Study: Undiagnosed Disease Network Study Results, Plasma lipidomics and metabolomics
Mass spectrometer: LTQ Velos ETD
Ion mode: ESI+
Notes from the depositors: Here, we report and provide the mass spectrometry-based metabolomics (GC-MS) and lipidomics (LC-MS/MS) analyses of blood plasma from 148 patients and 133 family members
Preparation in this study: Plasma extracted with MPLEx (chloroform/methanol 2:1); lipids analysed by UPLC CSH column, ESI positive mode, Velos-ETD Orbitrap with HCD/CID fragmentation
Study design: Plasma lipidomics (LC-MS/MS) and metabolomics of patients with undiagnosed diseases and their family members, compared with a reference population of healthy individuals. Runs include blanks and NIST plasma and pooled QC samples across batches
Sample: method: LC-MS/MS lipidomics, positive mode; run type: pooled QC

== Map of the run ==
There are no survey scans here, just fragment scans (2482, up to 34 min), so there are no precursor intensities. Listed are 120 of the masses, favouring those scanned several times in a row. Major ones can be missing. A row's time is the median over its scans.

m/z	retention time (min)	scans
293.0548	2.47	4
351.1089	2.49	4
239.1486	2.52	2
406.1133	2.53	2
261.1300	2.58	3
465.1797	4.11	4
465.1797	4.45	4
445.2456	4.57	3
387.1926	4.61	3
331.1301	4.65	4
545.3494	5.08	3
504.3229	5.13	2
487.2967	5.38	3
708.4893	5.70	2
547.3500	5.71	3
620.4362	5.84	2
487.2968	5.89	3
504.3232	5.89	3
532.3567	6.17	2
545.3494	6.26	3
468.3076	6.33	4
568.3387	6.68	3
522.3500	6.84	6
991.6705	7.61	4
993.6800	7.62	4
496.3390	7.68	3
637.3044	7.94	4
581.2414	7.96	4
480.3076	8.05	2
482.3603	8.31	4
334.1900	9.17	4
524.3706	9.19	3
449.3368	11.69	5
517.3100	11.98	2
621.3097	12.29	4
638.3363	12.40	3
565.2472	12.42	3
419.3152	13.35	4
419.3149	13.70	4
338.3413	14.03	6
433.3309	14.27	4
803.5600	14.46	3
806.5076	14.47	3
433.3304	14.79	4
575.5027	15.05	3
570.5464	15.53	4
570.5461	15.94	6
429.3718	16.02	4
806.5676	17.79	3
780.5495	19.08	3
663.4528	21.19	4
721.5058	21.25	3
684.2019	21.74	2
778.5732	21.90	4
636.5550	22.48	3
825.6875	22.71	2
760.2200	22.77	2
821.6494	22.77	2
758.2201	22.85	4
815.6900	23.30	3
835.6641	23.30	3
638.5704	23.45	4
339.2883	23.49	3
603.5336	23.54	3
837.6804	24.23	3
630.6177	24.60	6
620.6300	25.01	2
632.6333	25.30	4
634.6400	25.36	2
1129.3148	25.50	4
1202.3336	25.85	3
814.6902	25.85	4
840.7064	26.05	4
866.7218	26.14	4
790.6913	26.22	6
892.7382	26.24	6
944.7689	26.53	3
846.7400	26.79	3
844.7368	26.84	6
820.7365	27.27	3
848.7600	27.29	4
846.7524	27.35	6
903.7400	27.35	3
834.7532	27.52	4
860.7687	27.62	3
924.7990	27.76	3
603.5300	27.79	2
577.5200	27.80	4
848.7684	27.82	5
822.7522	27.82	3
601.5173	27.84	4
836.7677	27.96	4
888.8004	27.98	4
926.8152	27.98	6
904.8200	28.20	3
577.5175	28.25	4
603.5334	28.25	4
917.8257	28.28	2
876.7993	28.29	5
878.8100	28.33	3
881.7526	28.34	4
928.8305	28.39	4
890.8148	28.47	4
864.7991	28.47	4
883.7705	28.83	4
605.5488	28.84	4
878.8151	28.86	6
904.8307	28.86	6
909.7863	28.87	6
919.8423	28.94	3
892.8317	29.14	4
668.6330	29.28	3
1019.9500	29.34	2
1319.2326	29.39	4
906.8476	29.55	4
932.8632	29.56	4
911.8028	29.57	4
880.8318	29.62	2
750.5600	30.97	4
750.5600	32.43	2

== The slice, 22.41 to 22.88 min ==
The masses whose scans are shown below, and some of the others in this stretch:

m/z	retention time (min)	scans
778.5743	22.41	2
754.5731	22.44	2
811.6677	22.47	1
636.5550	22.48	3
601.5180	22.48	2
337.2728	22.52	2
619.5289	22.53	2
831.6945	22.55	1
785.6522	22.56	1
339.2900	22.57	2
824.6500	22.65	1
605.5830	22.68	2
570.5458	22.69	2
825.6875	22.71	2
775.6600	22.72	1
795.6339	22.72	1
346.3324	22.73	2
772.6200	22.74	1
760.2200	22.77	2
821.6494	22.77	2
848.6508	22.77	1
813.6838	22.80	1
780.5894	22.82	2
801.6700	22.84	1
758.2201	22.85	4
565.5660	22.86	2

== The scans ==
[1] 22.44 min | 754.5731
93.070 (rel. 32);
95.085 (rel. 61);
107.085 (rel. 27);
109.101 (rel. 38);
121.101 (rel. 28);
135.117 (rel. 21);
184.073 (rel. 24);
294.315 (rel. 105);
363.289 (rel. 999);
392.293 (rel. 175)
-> Composition C43H81NO7P+; not identified further. (p = 1.00).
Annotated peaks: 392.293 C20H43NO4P+; 363.289 C23H39O3+; 294.315 C20H40N+; 95.085 C7H11+

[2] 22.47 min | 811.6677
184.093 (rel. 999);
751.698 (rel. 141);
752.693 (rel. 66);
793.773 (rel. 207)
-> Ion formula probably C47H92N2O6P+. A better scan would help confirm this.

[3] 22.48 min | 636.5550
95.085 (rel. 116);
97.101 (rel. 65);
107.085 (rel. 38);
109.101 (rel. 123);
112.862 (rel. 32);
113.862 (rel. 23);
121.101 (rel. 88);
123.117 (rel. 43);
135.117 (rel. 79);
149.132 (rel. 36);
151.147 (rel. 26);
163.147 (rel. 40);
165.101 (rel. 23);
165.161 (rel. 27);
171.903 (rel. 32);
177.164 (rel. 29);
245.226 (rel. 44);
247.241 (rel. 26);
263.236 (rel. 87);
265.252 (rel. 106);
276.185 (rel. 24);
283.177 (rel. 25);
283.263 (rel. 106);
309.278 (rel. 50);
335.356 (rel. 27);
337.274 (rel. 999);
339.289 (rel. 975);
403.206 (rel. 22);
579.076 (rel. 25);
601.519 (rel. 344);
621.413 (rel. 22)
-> The fragments point to diacylglycerol: DG 18:1_18:2, C39H70O5, [M+NH4]+.
Annotated peaks: 601.519 C39H69O4+ (loss of H2O + NH3); 339.289 C21H39O3+; 337.274 C21H37O3+; 309.278 C20H37O2+; 283.263 C18H35O2+; 265.252 C18H33O+; 263.236 C18H31O+; 245.226 C18H29+; 135.117 C10H15+; 123.117 C9H15+; 121.101 C9H13+; 109.101 C8H13+; 97.101 C7H13+; 95.085 C7H11+

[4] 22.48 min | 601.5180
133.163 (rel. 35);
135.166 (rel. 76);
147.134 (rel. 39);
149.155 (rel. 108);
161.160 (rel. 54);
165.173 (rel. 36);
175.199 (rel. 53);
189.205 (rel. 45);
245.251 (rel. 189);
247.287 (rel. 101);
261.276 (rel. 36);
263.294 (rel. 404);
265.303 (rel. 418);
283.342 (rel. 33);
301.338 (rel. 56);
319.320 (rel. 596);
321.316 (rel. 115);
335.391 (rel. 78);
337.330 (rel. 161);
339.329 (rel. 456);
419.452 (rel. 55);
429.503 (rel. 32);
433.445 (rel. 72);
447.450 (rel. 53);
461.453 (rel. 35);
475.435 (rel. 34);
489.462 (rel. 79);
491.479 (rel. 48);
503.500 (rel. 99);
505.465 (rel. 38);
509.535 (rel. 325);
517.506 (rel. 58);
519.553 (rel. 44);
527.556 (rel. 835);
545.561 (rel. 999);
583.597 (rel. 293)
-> Elutes with scan 3, and the two masses fit one molecule, C39H70O5, as [M+NH4]+ there and [M+H-H2O]+ here. That would make the ion C39H69O4+.

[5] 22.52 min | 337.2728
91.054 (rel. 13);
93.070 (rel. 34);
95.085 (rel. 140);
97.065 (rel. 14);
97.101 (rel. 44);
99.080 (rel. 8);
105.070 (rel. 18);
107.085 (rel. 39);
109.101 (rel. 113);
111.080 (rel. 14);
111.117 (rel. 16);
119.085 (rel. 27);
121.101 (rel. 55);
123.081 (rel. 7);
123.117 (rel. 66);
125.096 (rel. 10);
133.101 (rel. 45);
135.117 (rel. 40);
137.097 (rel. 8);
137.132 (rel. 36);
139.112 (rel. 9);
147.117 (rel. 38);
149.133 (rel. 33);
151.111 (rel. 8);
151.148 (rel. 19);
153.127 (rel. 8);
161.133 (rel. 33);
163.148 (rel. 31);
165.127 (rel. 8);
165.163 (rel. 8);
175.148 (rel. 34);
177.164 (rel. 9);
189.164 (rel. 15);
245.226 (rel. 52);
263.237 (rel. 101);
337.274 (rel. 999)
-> Composition C21H37O3+; not identified further. (p = 1.00).
Annotated peaks: 337.274 C21H37O3+ (precursor); 263.237 C18H31O+ (loss of C3H6O2); 245.226 C18H29+ (loss of C3H8O3); 189.164 C14H21+; 177.164 C13H21+; 175.148 C13H19+; 165.163 C12H21+; 165.127 C11H17O+; 163.148 C12H19+; 161.133 C12H17+; 153.127 C10H17O+; 151.148 C11H19+; 151.111 C10H15O+; 149.133 C11H17+; 147.117 C11H15+; 139.112 C9H15O+; 137.132 C10H17+; 137.097 C9H13O+; 135.117 C10H15+; 133.101 C10H13+; 125.096 C8H13O+; 123.117 C9H15+; 123.081 C8H11O+; 121.101 C9H13+; 119.085 C9H11+; 111.117 C8H15+; 111.080 C7H11O+; 109.101 C8H13+; 107.085 C8H11+; 105.070 C8H9+; 99.080 C6H11O+; 97.101 C7H13+; 97.065 C6H9O+; 95.085 C7H11+; 93.070 C7H9+; 91.054 C7H7+

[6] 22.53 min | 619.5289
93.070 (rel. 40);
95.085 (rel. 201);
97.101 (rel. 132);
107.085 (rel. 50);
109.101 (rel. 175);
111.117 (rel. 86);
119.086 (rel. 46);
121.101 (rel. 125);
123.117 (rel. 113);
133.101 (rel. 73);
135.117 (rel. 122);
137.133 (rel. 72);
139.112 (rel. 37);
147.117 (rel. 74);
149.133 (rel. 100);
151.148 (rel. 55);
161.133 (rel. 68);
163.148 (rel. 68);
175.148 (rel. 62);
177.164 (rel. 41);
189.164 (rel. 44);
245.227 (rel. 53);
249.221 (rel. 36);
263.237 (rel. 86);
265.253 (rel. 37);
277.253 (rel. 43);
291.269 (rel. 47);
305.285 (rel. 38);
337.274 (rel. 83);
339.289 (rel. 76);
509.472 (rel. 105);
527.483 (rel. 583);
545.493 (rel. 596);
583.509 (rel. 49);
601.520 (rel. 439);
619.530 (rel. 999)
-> Ion formula probably C39H71O5+.
Annotated peaks: 619.530 C39H71O5+ (precursor); 601.520 C39H69O4+ (loss of H2O); 583.509 C39H67O3+ (loss of 2 H2O); 545.493 C36H65O3+ (loss of C3H6O2); 527.483 C36H63O2+ (loss of C3H8O3); 509.472 C36H61O+; 339.289 C21H39O3+; 337.274 C21H37O3+; 305.285 C21H37O+; 291.269 C20H35O+; 277.253 C19H33O+; 265.253 C18H33O+; 263.237 C18H31O+; 249.221 C17H29O+; 245.227 C18H29+; 189.164 C14H21+; 177.164 C13H21+; 175.148 C13H19+; 163.148 C12H19+; 161.133 C12H17+; 151.148 C11H19+; 149.133 C11H17+; 147.117 C11H15+; 139.112 C9H15O+; 137.133 C10H17+; 135.117 C10H15+; 133.101 C10H13+; 123.117 C9H15+; 121.101 C9H13+; 119.086 C9H11+; 111.117 C8H15+; 109.101 C8H13+; 107.085 C8H11+; 97.101 C7H13+; 95.085 C7H11+; 93.070 C7H9+

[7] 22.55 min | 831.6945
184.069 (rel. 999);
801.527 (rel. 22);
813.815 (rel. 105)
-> Ion formula probably C47H96N2O7P+.

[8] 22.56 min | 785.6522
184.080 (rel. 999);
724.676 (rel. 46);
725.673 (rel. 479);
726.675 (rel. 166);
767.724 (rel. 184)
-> Ion formula probably C45H90N2O6P+. A better scan would help confirm this.

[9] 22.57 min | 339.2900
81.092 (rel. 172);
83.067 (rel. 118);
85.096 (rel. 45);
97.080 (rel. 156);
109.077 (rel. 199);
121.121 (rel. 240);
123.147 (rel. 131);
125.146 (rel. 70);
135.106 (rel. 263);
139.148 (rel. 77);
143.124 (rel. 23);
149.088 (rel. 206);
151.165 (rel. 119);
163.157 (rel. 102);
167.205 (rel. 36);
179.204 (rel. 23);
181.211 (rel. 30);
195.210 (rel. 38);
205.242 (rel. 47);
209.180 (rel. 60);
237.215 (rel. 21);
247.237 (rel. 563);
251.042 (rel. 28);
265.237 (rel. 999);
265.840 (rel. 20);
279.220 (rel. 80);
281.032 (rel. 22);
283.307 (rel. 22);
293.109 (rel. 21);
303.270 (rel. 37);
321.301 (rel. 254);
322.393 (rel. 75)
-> Composition C21H39O3+; not identified further. A better scan would help confirm this.

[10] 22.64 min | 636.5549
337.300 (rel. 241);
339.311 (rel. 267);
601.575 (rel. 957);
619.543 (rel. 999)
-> Ion formula probably C39H74NO5+. A better scan would help confirm this. Some main peaks are unassigned, so the spectrum may be mixed.

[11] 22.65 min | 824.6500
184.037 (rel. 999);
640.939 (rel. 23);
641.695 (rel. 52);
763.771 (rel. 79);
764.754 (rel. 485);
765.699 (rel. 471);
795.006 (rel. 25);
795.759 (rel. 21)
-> C48H91NO7P+; most likely C48H90NO7P as [M+H]+. No structure assigned. A better scan would help confirm this. (p = 0.75).
Annotated peaks: 641.695 C46H89+; 184.037 C4H11NO5P+

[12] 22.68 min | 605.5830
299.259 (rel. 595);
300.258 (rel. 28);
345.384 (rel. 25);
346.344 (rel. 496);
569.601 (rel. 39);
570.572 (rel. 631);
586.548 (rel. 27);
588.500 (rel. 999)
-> Reads as inorganic or metal-containing ion. A better scan would help confirm this. (p = 0.78)

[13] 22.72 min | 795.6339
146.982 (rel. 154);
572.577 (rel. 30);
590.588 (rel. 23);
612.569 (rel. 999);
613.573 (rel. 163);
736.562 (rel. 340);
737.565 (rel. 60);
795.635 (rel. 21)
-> C44H89N2NaO6P+; most likely C44H89N2O6P as [M+Na]+. No structure assigned. (p = 0.78).
Annotated peaks: 795.635 C44H89N2NaO6P+ (precursor); 736.562 C41H80NNaO6P+ (loss of C3H9N); 146.982 C2H5NaO4P+

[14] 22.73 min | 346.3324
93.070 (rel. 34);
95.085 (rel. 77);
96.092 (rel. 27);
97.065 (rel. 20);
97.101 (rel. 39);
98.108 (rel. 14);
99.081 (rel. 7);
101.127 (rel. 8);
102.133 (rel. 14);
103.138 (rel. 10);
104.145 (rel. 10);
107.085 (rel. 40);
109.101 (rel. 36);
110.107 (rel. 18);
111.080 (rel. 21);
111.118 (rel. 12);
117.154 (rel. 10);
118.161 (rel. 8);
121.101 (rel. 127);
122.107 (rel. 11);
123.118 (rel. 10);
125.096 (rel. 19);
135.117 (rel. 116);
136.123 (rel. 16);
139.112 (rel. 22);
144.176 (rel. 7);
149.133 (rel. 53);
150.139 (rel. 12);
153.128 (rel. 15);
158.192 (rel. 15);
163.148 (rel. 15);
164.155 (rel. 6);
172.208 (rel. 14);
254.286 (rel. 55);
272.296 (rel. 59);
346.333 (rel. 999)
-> Fragments with one fitting formula: 139.112 C9H15O+, 135.117 C10H15+, 125.096 C8H13O+, 121.101 C9H13+, 111.080 C7H11O+, 109.101 C8H13+, 107.085 C8H11+, 99.081 C6H11O+, 97.101 C7H13+, 97.065 C6H9O+, 95.085 C7H11+, 93.070 C7H9+.

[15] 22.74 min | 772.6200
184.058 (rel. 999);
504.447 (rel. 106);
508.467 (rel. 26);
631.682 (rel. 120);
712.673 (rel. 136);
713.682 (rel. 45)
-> Ion formula probably C44H87NO7P+. A better scan would help confirm this.

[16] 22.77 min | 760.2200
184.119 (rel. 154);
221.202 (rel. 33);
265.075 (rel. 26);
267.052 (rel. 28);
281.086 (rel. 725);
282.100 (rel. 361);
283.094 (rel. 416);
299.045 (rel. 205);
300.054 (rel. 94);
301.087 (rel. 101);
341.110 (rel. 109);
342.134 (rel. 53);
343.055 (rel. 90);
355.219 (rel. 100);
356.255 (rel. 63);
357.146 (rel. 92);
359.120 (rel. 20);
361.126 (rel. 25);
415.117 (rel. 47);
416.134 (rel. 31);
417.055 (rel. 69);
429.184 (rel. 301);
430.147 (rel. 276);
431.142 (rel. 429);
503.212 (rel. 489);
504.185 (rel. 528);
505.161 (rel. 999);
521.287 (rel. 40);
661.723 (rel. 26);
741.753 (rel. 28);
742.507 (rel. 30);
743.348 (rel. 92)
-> Reads as siloxane background ion. A better scan would help confirm this. (p = 0.93)

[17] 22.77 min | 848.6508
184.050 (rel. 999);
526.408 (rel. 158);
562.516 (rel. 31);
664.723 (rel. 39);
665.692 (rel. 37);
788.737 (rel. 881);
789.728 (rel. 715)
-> Ion formula probably C50H91NO7P+. A better scan would help confirm this.

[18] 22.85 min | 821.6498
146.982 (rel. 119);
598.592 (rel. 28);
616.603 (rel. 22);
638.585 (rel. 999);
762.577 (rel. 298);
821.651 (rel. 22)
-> C46H91N2NaO6P+; most likely C46H91N2O6P as [M+Na]+. No structure assigned. (p = 0.98). Class: Sphingolipids.
Annotated peaks: 821.651 C46H91N2NaO6P+ (precursor); 762.577 C43H82NNaO6P+ (loss of C3H9N); 146.982 C2H5NaO4P+

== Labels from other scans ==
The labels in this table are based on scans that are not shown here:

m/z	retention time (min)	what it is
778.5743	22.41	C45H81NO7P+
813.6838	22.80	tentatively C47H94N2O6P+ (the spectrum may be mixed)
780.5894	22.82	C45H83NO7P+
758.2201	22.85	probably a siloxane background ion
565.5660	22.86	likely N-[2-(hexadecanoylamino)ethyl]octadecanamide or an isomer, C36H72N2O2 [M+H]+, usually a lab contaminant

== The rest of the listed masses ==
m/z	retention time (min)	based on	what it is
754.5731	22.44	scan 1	C43H81NO7P+
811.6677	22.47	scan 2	tentatively C47H92N2O6P+
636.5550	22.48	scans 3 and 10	DG 18:1_18:2, C39H70O5 [M+NH4]+
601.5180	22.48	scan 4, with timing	probably [M+H-H2O]+ of the molecule that gives 636.5550 (DG 18:1_18:2)
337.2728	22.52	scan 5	C21H37O3+
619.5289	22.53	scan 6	tentatively C39H71O5+
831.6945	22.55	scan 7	tentatively C47H96N2O7P+
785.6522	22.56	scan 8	tentatively C45H90N2O6P+
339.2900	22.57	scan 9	probably C21H39O3+
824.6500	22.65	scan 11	probably C48H90NO7P [M+H]+
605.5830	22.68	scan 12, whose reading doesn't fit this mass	not assigned
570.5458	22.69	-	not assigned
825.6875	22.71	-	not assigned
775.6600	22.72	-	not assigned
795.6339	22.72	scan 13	probably C44H89N2O6P [M+Na]+
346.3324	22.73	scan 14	not assigned
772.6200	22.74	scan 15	tentatively C44H87NO7P+
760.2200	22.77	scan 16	probably a siloxane background ion
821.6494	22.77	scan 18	probably C46H91N2O6P [M+Na]+
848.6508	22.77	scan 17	tentatively C50H91NO7P+
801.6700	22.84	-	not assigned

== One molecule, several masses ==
- At 22.48 min, 2 masses probably come from one molecule, DG 18:1_18:2 (C39H70O5): 636.5550 [M+NH4]+ and 601.5180 [M+H-H2O]+.